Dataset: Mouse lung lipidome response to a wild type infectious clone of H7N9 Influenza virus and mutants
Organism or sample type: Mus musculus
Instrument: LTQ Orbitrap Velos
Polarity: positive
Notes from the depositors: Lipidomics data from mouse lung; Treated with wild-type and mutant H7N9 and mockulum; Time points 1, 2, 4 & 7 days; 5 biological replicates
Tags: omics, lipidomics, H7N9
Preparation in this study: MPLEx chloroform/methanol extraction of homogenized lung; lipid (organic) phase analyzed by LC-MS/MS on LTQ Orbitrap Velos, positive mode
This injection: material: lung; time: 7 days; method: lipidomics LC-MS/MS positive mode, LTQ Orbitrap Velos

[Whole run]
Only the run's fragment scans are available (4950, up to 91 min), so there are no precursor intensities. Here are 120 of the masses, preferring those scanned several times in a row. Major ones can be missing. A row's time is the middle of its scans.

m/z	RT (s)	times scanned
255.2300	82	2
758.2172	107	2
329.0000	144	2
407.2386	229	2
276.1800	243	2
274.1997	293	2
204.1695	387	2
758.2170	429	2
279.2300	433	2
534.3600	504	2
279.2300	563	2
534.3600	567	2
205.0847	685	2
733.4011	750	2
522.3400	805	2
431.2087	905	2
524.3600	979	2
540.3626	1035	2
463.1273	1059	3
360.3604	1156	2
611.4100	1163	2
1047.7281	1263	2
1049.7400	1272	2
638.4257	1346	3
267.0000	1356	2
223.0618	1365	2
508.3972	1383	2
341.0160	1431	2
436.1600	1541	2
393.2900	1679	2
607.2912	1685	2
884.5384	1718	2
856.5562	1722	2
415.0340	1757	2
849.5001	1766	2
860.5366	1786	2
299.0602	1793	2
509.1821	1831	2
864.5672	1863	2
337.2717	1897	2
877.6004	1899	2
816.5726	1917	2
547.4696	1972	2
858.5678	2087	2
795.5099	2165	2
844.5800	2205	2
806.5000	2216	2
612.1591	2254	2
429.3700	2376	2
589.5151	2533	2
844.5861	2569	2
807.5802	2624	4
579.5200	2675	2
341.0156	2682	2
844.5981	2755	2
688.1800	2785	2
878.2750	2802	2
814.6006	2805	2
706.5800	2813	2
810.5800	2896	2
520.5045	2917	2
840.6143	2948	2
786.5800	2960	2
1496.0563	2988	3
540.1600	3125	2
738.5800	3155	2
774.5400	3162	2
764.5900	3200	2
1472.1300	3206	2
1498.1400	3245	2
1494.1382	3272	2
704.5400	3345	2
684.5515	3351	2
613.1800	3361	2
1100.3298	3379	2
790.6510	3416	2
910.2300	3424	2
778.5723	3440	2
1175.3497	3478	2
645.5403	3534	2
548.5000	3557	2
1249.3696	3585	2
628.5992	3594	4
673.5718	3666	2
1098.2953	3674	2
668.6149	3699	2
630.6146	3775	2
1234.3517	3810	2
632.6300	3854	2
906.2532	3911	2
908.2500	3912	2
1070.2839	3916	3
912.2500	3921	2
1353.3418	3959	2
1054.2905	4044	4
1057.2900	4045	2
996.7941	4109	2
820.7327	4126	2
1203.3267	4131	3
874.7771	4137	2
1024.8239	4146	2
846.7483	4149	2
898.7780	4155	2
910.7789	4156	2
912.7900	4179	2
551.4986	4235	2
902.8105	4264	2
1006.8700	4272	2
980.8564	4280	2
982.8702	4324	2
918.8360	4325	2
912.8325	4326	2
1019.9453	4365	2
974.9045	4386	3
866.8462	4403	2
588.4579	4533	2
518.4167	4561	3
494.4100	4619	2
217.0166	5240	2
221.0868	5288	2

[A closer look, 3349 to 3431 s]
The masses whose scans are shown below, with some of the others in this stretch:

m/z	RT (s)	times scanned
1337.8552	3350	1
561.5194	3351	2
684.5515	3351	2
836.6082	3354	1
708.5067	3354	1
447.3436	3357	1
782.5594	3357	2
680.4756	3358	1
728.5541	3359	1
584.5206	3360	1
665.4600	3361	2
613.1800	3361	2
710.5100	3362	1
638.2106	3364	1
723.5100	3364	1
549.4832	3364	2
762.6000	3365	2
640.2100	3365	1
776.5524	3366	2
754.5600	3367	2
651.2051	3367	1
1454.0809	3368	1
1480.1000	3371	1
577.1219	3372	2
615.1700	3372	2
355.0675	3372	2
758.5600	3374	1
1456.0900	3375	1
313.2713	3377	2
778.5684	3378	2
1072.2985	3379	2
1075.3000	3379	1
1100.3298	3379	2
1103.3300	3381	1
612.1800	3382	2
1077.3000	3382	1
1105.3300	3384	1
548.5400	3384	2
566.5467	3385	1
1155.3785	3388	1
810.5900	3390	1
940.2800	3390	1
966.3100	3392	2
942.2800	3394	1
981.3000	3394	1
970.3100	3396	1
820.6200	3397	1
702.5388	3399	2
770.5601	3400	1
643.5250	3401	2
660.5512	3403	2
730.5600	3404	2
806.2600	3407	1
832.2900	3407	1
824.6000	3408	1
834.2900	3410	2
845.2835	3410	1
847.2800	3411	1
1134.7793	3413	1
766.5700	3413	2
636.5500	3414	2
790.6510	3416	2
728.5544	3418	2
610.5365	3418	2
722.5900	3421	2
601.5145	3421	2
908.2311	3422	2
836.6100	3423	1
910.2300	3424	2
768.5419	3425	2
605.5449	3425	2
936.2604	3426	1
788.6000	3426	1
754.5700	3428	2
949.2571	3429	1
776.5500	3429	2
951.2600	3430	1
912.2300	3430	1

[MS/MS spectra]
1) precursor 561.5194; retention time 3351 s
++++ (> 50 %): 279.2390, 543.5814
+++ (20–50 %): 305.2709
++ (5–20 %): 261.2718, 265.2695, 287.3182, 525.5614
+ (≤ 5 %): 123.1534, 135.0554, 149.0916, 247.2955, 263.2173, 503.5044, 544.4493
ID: Tentative composition C37H69O3+. This scan alone may not settle the call. Some main peaks are unassigned, so the spectrum may be mixed.

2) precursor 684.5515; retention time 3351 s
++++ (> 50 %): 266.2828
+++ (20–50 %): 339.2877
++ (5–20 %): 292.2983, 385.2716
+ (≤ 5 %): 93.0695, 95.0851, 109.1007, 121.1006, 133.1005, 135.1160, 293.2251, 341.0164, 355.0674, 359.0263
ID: Tentative composition C43H74NO5+.
Peaks:
- 385.2716 = C25H37O3+
- 339.2877 = C21H39O3+
- 292.2983 = C20H38N+
- 266.2828 = C18H36N+
- 121.1006 = C9H13+
- 95.0851 = C7H11+

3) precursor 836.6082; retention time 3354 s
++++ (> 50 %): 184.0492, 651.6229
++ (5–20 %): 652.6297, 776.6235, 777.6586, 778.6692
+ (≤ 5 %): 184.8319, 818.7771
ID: Tentative composition C44H86NO13+. This scan alone may not settle the call.
Peaks:
- 651.6229 = C42H83O4+

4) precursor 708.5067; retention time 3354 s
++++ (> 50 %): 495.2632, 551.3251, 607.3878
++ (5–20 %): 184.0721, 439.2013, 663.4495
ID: Precursor loses C2H7N to 663.4495. Tentative formulas, best first: C44H71NO4P+ 0.10. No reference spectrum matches.

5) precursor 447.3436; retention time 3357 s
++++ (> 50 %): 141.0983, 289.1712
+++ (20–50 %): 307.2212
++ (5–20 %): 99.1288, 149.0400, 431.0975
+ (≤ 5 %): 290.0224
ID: Ion C28H47O4+, likely [M+H]+ of C28H46O4; structure open. Some main peaks are unassigned, so the spectrum may be mixed.

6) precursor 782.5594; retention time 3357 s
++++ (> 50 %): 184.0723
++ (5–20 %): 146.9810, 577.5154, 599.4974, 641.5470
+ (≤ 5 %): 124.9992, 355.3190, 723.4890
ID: Tentative composition C42H82NNaO8P+. Likely class: Glycerophospholipids.
Peaks:
- 599.4974 = C37H68NaO4+
- 355.3190 = C22H43O3+
- 146.9810 = C2H5NaO4P+

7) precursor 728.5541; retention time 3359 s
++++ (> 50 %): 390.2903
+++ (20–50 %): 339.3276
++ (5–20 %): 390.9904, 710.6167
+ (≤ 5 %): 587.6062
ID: A weak lead: PE 36:1, C41H80NO8P, [M+H-H2O]+. This scan alone may not settle the call.

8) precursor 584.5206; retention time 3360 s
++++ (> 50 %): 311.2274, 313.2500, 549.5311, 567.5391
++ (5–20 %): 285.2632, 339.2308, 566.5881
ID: Tentative composition C35H70NO5+. Some main peaks are unassigned, so the spectrum may be mixed.

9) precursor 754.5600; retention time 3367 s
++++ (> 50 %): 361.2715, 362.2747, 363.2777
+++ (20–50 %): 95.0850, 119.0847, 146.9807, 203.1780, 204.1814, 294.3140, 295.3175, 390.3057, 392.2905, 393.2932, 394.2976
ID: Fragments with one fitting formula: 119.0847 C9H11+, 95.0850 C7H11+. Formula: undetermined. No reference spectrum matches.

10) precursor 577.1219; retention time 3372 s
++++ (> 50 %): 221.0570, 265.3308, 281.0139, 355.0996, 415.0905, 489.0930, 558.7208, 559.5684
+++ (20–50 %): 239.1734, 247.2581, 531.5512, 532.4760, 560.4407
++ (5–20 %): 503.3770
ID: Likely siloxane background ion. This scan alone may not settle the call.

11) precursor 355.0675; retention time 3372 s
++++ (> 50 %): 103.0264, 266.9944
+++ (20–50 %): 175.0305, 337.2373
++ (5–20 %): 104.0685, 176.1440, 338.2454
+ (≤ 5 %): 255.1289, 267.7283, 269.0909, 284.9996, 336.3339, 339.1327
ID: Likely siloxane background ion. This scan alone may not settle the call.

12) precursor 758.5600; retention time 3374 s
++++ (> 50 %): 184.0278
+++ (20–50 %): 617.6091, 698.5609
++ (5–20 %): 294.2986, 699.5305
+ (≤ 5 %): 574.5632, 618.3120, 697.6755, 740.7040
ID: A weak lead: PC O-32:0;O, C40H82NO8P, [M+Na]+. Another ion of the same compound would help confirm this.
Peaks:
- 699.5305 = C40H76O7P+

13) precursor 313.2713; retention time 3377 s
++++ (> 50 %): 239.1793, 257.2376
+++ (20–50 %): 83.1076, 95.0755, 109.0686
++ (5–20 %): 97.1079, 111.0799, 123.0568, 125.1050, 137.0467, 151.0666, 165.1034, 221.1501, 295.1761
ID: Composition C19H37O3+; not identified further. This scan alone may not settle the call. Some main peaks are unassigned, so the spectrum may be mixed.

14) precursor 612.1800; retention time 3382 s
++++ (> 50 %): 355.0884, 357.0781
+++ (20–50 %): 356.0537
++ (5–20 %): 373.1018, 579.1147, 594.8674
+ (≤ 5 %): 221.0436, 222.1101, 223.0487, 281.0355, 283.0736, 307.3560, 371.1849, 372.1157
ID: Likely siloxane background ion. This scan alone may not settle the call.

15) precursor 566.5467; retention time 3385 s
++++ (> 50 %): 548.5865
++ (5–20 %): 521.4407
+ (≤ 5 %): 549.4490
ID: Tentative composition C36H72NO3+. Some main peaks are unassigned, so the spectrum may be mixed.

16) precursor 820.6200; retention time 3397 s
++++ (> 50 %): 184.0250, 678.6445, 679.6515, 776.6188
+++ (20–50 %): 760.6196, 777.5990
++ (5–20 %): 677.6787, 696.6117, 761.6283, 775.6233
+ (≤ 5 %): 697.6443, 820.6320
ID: Tentative composition C48H87NO7P+. This scan alone may not settle the call.

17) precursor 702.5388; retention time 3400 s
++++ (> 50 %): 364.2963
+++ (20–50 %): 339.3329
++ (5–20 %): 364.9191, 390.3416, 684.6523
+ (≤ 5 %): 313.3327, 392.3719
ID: Ion C39H77NO7P+, likely [M+H]+ of C39H76NO7P; structure open. Likely class: Glycerophospholipids. This scan alone may not settle the call.
Peaks:
- 364.2963 = C19H43NO3P+

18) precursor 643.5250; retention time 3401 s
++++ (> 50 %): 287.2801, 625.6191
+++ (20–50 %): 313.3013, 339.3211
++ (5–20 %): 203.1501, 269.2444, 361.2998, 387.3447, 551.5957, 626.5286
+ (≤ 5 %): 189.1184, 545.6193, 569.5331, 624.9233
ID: Composition C41H71O5+; not identified further. This scan alone may not settle the call. Some main peaks are unassigned, so the spectrum may be mixed.

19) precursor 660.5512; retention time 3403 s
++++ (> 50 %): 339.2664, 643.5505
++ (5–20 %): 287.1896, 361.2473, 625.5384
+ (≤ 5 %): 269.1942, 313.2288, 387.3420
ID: Tentative composition C41H74NO5+. Likely class: Glycerolipids. This scan alone may not settle the call.
Peaks:
- 643.5505 = C41H73NO4+•
- 625.5384 = C41H71NO3+•
- 339.2664 = C24H35O+

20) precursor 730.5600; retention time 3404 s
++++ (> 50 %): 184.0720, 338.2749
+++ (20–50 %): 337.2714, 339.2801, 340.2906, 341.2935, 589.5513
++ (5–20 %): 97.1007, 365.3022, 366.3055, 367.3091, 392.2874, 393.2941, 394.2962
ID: Fragments with one fitting formula: 97.1007 C7H13+. Formula: undetermined. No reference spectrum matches.

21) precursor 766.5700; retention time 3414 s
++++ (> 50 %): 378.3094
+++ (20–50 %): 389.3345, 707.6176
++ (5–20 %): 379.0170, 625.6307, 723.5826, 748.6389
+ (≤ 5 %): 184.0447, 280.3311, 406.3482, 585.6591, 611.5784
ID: Probably PC 36:3, C44H82NO8P, as [M+H-H2O]+.

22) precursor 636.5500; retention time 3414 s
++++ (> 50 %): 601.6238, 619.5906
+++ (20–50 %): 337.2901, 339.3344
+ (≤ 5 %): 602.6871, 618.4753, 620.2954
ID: Likely inorganic or metal-containing ion.

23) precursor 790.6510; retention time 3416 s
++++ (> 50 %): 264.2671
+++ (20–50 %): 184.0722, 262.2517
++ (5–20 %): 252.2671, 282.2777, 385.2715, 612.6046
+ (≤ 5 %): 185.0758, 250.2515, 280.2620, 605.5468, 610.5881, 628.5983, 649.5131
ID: Tentative composition C48H88NO7+.
Peaks:
- 612.6046 = C42H78NO+
- 385.2715 = C25H37O3+
- 282.2777 = C18H36NO+
- 264.2671 = C18H34N+
- 262.2517 = C18H32N+
- 252.2671 = C17H34N+

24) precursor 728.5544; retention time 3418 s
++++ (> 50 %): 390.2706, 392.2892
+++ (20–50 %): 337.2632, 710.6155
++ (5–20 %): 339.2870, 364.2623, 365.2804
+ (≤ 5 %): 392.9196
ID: Tentative composition C41H79NO7P+. Likely class: Glycerophospholipids.
Peaks:
- 392.2892 = C20H43NO4P+
- 365.2804 = C19H42O4P+
- 364.2623 = C25H34NO+
- 339.2870 = C21H39O3+

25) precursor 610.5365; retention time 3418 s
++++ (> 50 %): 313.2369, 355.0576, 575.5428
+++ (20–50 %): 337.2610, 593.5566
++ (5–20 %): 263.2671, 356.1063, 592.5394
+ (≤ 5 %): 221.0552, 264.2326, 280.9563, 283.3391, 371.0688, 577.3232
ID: Composition C37H72NO5+; not identified further. This scan alone may not settle the call. Some main peaks are unassigned, so the spectrum may be mixed.

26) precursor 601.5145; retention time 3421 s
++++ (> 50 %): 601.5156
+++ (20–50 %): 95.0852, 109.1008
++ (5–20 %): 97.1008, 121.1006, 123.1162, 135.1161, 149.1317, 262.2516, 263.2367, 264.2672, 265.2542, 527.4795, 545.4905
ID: Ion C39H69O4+, likely [M+H-H2O]+ of C39H70O5; structure open.
Peaks:
- 601.5156 = precursor
- 545.4905 = C36H65O3+ (C3H4O lost)
- 527.4795 = C36H63O2+ (C3H6O2 lost)
- 263.2367 = C18H31O+
- 149.1317 = C11H17+
- 135.1161 = C10H15+
- 123.1162 = C9H15+
- 121.1006 = C9H13+
- 109.1008 = C8H13+
- 97.1008 = C7H13+
- 95.0852 = C7H11+

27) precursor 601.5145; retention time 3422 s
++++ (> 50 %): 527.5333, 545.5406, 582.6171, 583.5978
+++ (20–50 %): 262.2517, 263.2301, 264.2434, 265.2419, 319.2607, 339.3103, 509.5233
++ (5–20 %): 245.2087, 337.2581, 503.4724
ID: Tentative composition C39H69O4+. Some main peaks are unassigned, so the spectrum may be mixed.

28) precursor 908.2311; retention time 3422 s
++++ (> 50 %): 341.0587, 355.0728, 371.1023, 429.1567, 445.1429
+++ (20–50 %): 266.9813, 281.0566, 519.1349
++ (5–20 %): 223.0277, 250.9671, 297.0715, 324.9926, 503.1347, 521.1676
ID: Likely siloxane background ion. This scan alone may not settle the call.

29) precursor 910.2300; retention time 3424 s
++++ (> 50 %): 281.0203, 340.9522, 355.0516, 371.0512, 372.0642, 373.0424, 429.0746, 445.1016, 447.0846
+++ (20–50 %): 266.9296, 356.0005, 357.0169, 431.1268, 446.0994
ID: Likely siloxane background ion. This scan alone may not settle the call.

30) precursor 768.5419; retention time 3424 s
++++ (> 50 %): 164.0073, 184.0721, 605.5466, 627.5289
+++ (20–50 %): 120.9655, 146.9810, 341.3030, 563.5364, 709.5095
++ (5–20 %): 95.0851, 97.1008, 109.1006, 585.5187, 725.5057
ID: Fragments with one fitting formula: 109.1006 C8H13+, 97.1008 C7H13+, 95.0851 C7H11+. Formula: undetermined. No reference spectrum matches.

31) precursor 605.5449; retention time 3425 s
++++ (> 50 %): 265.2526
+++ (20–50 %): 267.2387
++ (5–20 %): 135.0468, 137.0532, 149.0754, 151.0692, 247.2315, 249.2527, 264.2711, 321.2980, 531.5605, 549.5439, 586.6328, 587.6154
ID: Composition C39H73O4+; not identified further. This scan alone may not settle the call.

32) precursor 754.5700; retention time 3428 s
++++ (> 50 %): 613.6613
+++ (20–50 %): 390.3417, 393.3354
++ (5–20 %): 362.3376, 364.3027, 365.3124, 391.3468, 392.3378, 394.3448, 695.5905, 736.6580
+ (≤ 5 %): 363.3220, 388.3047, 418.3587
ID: Tentative composition C43H81NO7P+. Some main peaks are unassigned, so the spectrum may be mixed.

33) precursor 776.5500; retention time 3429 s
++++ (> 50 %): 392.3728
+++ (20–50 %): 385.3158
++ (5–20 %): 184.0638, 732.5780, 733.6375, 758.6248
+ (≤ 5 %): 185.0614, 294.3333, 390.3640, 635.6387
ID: Composition C45H79NO7P+; not identified further. This scan alone may not settle the call. Some main peaks are unassigned, so the spectrum may be mixed.

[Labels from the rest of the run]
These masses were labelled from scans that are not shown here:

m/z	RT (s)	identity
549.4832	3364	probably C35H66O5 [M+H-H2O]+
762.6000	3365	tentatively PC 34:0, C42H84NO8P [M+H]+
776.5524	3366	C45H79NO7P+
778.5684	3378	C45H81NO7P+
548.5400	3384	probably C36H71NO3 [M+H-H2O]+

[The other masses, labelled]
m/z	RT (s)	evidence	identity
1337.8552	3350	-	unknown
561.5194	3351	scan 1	tentatively C37H69O3+ (the spectrum may be mixed)
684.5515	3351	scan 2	tentatively C43H74NO5+
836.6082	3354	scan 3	tentatively C44H86NO13+
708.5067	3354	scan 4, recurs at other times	unknown (perhaps background, or a peak's tail)
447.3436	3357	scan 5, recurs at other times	probably C28H46O4 [M+H]+ (the spectrum may be mixed) (perhaps background, or a peak's tail)
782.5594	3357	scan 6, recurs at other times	tentatively C42H82NNaO8P+ (perhaps background, or a peak's tail)
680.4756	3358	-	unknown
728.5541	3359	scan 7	tentatively PE 36:1, C41H80NO8P [M+H-H2O]+
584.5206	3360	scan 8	tentatively C35H70NO5+ (the spectrum may be mixed)
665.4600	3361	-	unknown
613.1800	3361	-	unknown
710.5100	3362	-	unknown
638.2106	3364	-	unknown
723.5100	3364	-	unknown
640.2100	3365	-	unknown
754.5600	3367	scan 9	unknown
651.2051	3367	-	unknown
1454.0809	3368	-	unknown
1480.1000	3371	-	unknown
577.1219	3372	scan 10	probably a siloxane background ion
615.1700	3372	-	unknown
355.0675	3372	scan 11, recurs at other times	probably a siloxane background ion (perhaps background, or a peak's tail)
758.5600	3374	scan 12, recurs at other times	tentatively PC O-32:0;O, C40H82NO8P [M+Na]+ (perhaps background, or a peak's tail)
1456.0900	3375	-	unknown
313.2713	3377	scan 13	probably C19H37O3+ (the spectrum may be mixed)
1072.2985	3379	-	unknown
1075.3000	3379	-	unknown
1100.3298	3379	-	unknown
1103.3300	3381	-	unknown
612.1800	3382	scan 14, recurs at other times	probably a siloxane background ion (perhaps background, or a peak's tail)
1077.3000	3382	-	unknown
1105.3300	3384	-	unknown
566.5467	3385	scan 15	tentatively C36H72NO3+ (the spectrum may be mixed)
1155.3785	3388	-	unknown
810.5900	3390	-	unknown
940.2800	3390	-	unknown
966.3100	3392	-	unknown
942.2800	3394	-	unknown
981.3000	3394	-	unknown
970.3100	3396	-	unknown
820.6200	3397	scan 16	tentatively C48H87NO7P+
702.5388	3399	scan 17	probably C39H76NO7P [M+H]+
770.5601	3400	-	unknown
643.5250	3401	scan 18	probably C41H71O5+ (the spectrum may be mixed)
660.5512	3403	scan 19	tentatively C41H74NO5+
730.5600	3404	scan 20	unknown
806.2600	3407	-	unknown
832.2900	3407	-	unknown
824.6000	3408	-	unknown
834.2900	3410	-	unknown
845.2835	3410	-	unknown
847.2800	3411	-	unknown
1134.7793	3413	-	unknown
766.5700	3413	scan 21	likely PC 36:3, C44H82NO8P [M+H-H2O]+
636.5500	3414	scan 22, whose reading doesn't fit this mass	unknown
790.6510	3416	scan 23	tentatively C48H88NO7+
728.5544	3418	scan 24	tentatively C41H79NO7P+
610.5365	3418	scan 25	probably C37H72NO5+ (the spectrum may be mixed)
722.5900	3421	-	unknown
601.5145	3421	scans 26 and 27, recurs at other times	probably C39H70O5 [M+H-H2O]+ (perhaps background, or a peak's tail)
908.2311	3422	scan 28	probably a siloxane background ion
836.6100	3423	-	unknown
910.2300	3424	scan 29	probably a siloxane background ion
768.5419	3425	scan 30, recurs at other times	unknown (perhaps background, or a peak's tail)
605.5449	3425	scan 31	probably C39H73O4+
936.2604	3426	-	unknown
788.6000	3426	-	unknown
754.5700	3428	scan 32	tentatively C43H81NO7P+ (the spectrum may be mixed)
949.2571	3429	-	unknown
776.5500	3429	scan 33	probably C45H79NO7P+ (the spectrum may be mixed)
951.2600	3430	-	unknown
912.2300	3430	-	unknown